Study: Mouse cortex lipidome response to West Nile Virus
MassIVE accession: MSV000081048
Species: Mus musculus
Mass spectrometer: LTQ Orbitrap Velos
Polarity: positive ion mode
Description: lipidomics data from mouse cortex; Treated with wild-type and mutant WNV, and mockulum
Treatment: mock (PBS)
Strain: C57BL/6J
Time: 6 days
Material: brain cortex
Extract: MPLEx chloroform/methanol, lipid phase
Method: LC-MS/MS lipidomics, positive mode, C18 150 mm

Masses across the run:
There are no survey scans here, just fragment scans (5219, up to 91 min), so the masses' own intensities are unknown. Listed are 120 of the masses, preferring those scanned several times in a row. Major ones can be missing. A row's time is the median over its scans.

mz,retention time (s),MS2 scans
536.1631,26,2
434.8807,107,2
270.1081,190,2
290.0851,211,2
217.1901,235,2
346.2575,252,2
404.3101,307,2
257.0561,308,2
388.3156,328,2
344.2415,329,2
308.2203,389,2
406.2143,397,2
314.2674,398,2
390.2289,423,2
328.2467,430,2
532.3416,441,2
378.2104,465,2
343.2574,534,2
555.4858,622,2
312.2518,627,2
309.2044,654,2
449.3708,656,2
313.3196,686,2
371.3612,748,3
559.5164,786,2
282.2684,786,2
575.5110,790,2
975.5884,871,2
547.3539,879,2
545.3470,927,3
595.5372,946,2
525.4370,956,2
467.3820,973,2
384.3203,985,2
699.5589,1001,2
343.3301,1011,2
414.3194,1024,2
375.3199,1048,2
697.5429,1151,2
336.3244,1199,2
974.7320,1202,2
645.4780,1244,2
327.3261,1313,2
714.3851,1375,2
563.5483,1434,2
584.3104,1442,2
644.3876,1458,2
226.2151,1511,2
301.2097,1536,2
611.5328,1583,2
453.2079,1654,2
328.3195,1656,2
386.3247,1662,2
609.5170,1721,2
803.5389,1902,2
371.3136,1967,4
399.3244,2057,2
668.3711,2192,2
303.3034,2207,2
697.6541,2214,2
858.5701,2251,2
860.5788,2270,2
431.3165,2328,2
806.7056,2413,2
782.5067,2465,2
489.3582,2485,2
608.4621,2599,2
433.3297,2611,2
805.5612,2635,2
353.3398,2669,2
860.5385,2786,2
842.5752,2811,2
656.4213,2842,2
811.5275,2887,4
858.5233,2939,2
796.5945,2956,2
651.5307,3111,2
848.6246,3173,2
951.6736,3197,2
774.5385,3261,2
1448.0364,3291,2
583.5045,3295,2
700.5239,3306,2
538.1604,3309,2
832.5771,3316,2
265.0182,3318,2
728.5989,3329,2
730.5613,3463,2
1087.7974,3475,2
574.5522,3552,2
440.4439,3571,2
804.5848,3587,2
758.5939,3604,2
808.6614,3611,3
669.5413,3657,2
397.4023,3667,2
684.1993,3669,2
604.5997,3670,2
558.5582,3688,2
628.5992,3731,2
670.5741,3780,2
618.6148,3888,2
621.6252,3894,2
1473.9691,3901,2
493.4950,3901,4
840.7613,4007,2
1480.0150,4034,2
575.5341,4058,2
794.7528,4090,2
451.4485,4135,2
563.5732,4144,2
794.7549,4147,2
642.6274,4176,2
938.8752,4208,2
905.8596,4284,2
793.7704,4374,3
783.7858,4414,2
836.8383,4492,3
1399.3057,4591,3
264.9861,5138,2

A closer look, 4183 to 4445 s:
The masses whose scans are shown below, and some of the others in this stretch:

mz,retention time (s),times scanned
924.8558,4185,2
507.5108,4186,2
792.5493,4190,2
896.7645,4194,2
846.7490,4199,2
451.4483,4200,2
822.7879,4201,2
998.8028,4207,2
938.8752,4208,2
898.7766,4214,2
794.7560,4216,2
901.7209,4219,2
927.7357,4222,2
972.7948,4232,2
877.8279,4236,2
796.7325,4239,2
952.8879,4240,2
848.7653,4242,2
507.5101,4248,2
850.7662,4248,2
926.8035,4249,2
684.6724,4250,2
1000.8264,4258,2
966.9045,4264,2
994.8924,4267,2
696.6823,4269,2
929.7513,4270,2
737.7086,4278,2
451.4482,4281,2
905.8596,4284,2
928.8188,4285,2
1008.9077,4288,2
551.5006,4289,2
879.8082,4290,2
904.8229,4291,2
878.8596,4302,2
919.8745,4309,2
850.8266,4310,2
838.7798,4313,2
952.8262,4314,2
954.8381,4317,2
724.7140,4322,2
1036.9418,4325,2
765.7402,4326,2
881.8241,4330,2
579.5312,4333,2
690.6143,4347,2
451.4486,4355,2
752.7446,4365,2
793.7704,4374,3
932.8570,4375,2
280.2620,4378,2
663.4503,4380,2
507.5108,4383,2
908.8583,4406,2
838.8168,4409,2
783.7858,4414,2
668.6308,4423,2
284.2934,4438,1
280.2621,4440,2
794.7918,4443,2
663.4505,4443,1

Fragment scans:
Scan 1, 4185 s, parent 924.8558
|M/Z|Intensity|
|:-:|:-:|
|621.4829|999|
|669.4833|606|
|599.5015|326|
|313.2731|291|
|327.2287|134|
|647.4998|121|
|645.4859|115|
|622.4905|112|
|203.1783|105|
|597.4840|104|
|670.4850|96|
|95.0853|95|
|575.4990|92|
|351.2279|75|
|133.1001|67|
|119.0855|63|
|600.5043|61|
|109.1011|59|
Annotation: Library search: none. No formula scored well. Fragments with one fitting formula: 133.1001 C10H13+, 119.0855 C9H11+, 109.1011 C8H13+, 95.0853 C7H11+.

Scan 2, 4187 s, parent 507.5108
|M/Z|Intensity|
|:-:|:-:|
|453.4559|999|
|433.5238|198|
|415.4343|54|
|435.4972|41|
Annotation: Best ion formula, uncertain: C34H67O2+. This scan alone may not settle the call. Much of the strong signal is not assigned to this ion.

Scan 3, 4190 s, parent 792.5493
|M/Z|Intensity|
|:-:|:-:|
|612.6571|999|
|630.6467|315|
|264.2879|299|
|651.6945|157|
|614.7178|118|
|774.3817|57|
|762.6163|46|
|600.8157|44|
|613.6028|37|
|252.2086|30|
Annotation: Best ion formula, uncertain: C45H79NO8P+. Much of the strong signal is not assigned to this ion.

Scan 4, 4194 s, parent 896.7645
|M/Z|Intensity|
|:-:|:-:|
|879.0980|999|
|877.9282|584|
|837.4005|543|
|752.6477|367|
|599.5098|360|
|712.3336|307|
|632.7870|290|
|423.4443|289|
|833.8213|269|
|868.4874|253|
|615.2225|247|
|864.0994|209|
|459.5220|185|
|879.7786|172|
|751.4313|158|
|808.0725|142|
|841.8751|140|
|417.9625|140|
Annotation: The ion is C57H102NO6+.

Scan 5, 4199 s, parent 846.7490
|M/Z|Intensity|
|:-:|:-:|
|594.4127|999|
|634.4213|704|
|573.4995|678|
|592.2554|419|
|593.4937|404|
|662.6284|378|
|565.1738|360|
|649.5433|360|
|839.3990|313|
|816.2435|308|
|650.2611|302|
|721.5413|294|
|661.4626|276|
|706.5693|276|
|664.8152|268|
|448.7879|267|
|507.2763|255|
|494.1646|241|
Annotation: The ion is C53H100NO6+. This scan alone may not settle the call.

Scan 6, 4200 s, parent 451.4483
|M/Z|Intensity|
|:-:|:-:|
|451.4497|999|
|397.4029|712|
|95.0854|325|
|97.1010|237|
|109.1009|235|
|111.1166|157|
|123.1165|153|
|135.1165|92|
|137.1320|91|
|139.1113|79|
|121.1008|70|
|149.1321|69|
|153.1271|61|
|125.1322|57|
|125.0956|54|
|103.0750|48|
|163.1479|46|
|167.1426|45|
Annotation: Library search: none. Tentative formulas, best first: C30H59O2+ 0.87. Assuming C30H59O2+: fragments: 397.4029 C26H53O2+, 167.1426 C11H19O+, 163.1479 C12H19+, 153.1271 C10H17O+, 149.1321 C11H17+, 139.1113 C9H15O+, 137.1320 C10H17+, 135.1165 C10H15+, 125.1322 C9H17+, 125.0956 C8H13O+, 123.1165 C9H15+, 121.1008 C9H13+, 111.1166 C8H15+, 109.1009 C8H13+, 103.0750 C5H11O2+, 97.1010 C7H13+, 95.0854 C7H11+.

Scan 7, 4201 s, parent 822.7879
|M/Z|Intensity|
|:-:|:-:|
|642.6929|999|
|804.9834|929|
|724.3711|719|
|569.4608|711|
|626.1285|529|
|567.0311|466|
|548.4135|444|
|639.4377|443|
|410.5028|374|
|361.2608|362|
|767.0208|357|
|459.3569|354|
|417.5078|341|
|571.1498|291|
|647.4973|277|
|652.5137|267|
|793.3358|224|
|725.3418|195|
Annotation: Best ion formula, uncertain: C52H104NO5+. This scan alone may not settle the call.

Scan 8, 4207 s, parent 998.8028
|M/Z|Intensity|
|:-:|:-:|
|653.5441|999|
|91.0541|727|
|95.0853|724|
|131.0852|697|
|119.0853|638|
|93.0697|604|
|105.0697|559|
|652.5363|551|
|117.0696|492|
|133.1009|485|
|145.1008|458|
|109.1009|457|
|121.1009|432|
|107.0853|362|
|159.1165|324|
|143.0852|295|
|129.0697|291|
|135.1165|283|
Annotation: Best ion formula, uncertain: C65H106NO6+. What was isolated is the M+2 isotope of that ion.

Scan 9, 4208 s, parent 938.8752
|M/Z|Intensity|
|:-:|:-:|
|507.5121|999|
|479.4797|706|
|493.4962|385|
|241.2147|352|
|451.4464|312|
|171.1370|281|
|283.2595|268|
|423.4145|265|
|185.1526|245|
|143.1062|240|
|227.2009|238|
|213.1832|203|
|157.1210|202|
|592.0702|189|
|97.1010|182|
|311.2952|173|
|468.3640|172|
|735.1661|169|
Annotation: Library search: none. No formula scored well. Fragments with one fitting formula: 143.1062 C8H15O2+, 97.1010 C7H13+.

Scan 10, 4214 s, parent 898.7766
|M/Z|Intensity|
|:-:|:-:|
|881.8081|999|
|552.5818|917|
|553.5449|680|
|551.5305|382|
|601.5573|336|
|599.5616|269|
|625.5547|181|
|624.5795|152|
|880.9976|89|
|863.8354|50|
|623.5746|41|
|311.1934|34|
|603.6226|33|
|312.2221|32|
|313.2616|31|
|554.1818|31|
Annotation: Best ion formula, uncertain: C57H104NO6+. This scan alone may not settle the call.

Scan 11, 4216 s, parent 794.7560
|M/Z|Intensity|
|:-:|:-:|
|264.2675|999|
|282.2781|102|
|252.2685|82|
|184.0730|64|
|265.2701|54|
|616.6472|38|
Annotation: Ion C50H100NO5+, likely [M+H]+ of C50H99NO5; structure open.
Peaks:
  252.2685 C17H34N+
  264.2675 C18H34N+
  282.2781 C18H36NO+
Structure candidates for C50H99NO5 [M+H]+, most likely first:
  CCCCCCCCCCCCCC=CC(O)C(CO)NC(=O)CCCCCCCCCCCCCCCOCCCCCCCCCCCCCCCCO (0.17)
  CCCCCCCCCCCCCC=CC(O)C(CO)NC(=O)CCCCCCCCCCCCCCCCCCCCCCCCCCCCCOCCO (in silico) (0.04)
  not listed (0.79)

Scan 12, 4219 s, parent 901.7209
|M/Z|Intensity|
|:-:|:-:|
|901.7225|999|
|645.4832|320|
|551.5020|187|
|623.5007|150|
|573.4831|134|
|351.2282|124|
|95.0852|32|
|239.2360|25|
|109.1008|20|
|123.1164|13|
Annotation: Best ion formula, uncertain: C57H98NaO6+.
Peaks:
  95.0852 C7H11+
  109.1008 C8H13+
  123.1164 C9H15+
  239.2360 C16H31O+
  351.2282 C22H32NaO2+
  573.4831 C35H66NaO4+
  645.4832 C41H66NaO4+
  901.7225 C57H98NaO6+ precursor

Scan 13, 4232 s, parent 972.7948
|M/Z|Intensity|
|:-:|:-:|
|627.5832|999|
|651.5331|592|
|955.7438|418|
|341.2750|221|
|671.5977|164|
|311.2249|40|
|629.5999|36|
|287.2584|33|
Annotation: Best ion formula, uncertain: C63H106NO6+.
Peaks:
  627.5832 C46H75+
  651.5331 C43H71O4+
  671.5977 C44H79O4+

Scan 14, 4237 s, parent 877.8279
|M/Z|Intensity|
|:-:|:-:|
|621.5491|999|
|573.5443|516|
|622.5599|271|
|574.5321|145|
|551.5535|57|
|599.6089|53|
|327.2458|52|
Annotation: Best ion formula, uncertain: C55H109N2O5+. This ion alone may not settle the call.

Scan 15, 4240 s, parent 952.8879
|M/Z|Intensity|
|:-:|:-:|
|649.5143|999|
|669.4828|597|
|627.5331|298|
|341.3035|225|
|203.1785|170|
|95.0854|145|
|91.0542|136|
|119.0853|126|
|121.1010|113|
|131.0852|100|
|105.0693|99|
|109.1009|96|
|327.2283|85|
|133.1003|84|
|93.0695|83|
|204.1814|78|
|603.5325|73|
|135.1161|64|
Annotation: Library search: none. No formula scored well. Fragments with one fitting formula: 135.1161 C10H15+, 133.1003 C10H13+, 131.0852 C10H11+, 121.1010 C9H13+, 119.0853 C9H11+, 109.1009 C8H13+, 105.0693 C8H9+, 95.0854 C7H11+, 93.0695 C7H9+, 91.0542 C7H7+.

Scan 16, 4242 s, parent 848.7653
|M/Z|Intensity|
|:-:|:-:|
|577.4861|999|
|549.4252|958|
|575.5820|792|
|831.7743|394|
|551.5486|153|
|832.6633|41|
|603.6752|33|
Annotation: Best ion formula, uncertain: C53H102NO6+.

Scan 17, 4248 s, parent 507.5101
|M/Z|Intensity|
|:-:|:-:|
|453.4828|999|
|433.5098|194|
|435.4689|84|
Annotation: Best ion formula, uncertain: C34H67O2+. This scan alone may not settle the call.

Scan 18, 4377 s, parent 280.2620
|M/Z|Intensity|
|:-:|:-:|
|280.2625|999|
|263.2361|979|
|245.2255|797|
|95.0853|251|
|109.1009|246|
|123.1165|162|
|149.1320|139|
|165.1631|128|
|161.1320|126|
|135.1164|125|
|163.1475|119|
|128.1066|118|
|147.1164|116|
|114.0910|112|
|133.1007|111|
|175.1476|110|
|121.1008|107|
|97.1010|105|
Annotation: Probably FA 18:2 amide, C18H33NO, as [M+H]+.
Peaks:
  95.0853 C7H11+
  97.1010 C7H13+
  109.1009 C8H13+
  114.0910 C6H12NO+
  121.1008 C9H13+
  123.1165 C9H15+
  128.1066 C7H14NO+
  133.1007 C10H13+
  135.1164 C10H15+
  147.1164 C11H15+
  149.1320 C11H17+
  163.1475 C12H19+
  165.1631 C12H21+
  245.2255 C18H29+
  263.2361 C18H31O+
  280.2625 C18H34NO+ precursor

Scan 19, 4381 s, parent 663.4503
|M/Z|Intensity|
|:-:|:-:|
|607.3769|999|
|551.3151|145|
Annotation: The ion is C42H64O4P+. This scan alone may not settle the call. Much of the strong signal is not assigned to this ion.

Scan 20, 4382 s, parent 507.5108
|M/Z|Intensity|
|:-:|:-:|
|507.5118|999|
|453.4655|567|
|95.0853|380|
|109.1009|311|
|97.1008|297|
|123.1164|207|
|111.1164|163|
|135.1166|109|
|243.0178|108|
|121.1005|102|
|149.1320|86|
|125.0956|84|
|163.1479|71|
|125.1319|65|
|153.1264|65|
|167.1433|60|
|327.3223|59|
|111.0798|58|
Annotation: Best ion formula, uncertain: C34H67O2+.
Peaks:
  95.0853 C7H11+
  97.1008 C7H13+
  109.1009 C8H13+
  111.0798 C7H11O+
  111.1164 C8H15+
  121.1005 C9H13+
  123.1164 C9H15+
  125.0956 C8H13O+
  125.1319 C9H17+
  135.1166 C10H15+
  149.1320 C11H17+
  153.1264 C10H17O+
  163.1479 C12H19+
  167.1433 C11H19O+
  453.4655 C30H61O2+
  507.5118 C34H67O2+ precursor

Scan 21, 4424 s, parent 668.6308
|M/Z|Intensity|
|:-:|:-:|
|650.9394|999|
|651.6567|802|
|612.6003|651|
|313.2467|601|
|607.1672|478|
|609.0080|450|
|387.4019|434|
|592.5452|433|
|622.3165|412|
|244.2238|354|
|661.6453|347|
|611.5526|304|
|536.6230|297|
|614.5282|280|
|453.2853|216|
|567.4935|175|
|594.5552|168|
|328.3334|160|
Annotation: Best ion formula, uncertain: C45H82NO2+. This scan alone may not settle the call.

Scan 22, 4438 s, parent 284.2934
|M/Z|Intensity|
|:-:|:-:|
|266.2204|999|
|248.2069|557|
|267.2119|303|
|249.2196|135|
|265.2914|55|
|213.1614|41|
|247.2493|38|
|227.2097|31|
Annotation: Best ion formula, uncertain: C18H38NO+. This scan alone may not settle the call. Much of the strong signal is not assigned to this ion.

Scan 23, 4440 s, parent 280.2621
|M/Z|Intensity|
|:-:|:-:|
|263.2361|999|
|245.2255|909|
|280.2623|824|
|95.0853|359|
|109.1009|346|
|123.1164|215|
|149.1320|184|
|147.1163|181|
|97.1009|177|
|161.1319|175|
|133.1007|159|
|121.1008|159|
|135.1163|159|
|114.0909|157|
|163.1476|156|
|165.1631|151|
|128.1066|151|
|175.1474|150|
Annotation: Ion C18H34NO+, likely [M+H]+ of C18H33NO; structure open.
Peaks:
  95.0853 C7H11+
  97.1009 C7H13+
  109.1009 C8H13+
  114.0909 C6H12NO+
  121.1008 C9H13+
  123.1164 C9H15+
  128.1066 C7H14NO+
  133.1007 C10H13+
  135.1163 C10H15+
  147.1163 C11H15+
  149.1320 C11H17+
  163.1476 C12H19+
  165.1631 C12H21+
  245.2255 C18H29+
  263.2361 C18H31O+
  280.2623 C18H34NO+ precursor

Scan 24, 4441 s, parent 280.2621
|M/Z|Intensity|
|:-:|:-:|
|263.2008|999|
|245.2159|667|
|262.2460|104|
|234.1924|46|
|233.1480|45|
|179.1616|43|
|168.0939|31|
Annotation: The ion is C18H34NO+. This scan alone may not settle the call. Much of the strong signal is not assigned to this ion.

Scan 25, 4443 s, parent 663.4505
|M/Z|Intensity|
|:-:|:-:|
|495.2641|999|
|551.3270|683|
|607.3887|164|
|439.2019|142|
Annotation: Likely Tris(2,4-di-tert-butylphenyl)phosphate, CC(C)(C)c1ccc(OP(=O)(Oc2ccc(C(C)(C)C)cc2C(C)(C)C)Oc2ccc(C(C)(C)C)cc2C(C)(C)C)c(C(C)(C)C)c1 (C42H63O4P, [M+H]+).
Peaks:
  439.2019 C26H32O4P+
  495.2641 C30H40O4P+
  551.3270 C34H48O4P+
  607.3887 C38H56O4P+
Structure candidates for C42H63O4P [M+H]+, most likely first:
  Tris(2,4-di-tert-butylphenyl)phosphate, CC(C)(C)c1ccc(OP(=O)(Oc2ccc(C(C)(C)C)cc2C(C)(C)C)Oc2ccc(C(C)(C)C)cc2C(C)(C)C)c(C(C)(C)C)c1 (0.80)
  tris(3,5-ditert-butylphenyl) phosphate, CC(C)(C)c1cc(OP(=O)(Oc2cc(C(C)(C)C)cc(C(C)(C)C)c2)Oc2cc(C(C)(C)C)cc(C(C)(C)C)c2)cc(C(C)(C)C)c1 (0.04)
  not listed (0.16)

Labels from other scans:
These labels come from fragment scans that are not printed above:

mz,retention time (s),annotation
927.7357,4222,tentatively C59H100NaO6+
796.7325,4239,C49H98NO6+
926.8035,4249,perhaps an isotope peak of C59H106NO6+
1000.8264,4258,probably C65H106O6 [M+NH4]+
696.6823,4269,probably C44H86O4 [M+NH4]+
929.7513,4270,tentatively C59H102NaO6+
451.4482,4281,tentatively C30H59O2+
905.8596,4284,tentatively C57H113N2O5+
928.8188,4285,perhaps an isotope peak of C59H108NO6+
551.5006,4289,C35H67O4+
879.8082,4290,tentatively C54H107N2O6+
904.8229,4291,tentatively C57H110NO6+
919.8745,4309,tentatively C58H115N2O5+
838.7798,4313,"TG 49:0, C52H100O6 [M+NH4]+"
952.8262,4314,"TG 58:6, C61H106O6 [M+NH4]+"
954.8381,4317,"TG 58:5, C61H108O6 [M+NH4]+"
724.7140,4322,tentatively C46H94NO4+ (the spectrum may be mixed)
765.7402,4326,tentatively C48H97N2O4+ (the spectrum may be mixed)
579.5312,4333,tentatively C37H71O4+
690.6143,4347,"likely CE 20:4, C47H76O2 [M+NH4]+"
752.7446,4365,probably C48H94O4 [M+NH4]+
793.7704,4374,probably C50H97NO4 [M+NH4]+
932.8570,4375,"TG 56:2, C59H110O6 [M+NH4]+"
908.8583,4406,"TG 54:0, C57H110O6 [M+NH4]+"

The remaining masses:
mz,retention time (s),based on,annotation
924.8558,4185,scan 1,unlabelled
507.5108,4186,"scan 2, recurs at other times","tentatively C34H67O2+ (the spectrum may be mixed) (perhaps background, or a peak's tail)"
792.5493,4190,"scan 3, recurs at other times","tentatively C45H79NO8P+ (the spectrum may be mixed) (perhaps background, or a peak's tail)"
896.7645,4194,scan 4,probably C57H102NO6+
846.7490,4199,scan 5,probably C53H100NO6+
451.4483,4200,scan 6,unlabelled
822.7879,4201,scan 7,tentatively C52H104NO5+
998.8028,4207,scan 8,perhaps an isotope peak of C65H106NO6+
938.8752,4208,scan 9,unlabelled
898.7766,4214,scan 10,tentatively C57H104NO6+
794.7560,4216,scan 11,probably C50H99NO5 [M+H]+
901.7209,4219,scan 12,tentatively C57H98NaO6+
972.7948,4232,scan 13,tentatively C63H106NO6+
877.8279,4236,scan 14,tentatively C55H109N2O5+
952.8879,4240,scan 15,unlabelled
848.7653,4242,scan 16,tentatively C53H102NO6+
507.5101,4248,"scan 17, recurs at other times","tentatively C34H67O2+ (perhaps background, or a peak's tail)"
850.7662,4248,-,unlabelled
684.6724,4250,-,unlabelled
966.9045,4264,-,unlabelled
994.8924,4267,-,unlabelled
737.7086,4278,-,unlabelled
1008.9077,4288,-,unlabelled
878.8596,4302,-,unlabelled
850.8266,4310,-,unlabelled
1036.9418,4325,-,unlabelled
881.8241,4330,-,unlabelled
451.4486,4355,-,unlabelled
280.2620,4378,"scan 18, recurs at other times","likely FA 18:2 amide, C18H33NO [M+H]+ (perhaps background, or a peak's tail)"
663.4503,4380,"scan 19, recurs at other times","probably C42H64O4P+ (the spectrum may be mixed) (perhaps background, or a peak's tail)"
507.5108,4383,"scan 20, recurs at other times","tentatively C34H67O2+ (perhaps background, or a peak's tail)"
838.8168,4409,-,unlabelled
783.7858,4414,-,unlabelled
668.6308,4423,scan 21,tentatively C45H82NO2+
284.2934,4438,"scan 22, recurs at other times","tentatively C18H38NO+ (the spectrum may be mixed) (perhaps background, or a peak's tail)"
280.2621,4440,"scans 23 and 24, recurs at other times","probably C18H33NO [M+H]+ (perhaps background, or a peak's tail)"
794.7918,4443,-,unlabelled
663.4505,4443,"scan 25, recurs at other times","likely Tris(2,4-di-tert-butylphenyl)phosphate, C42H63O4P [M+H]+, usually a lab contaminant (perhaps background, or a peak's tail)"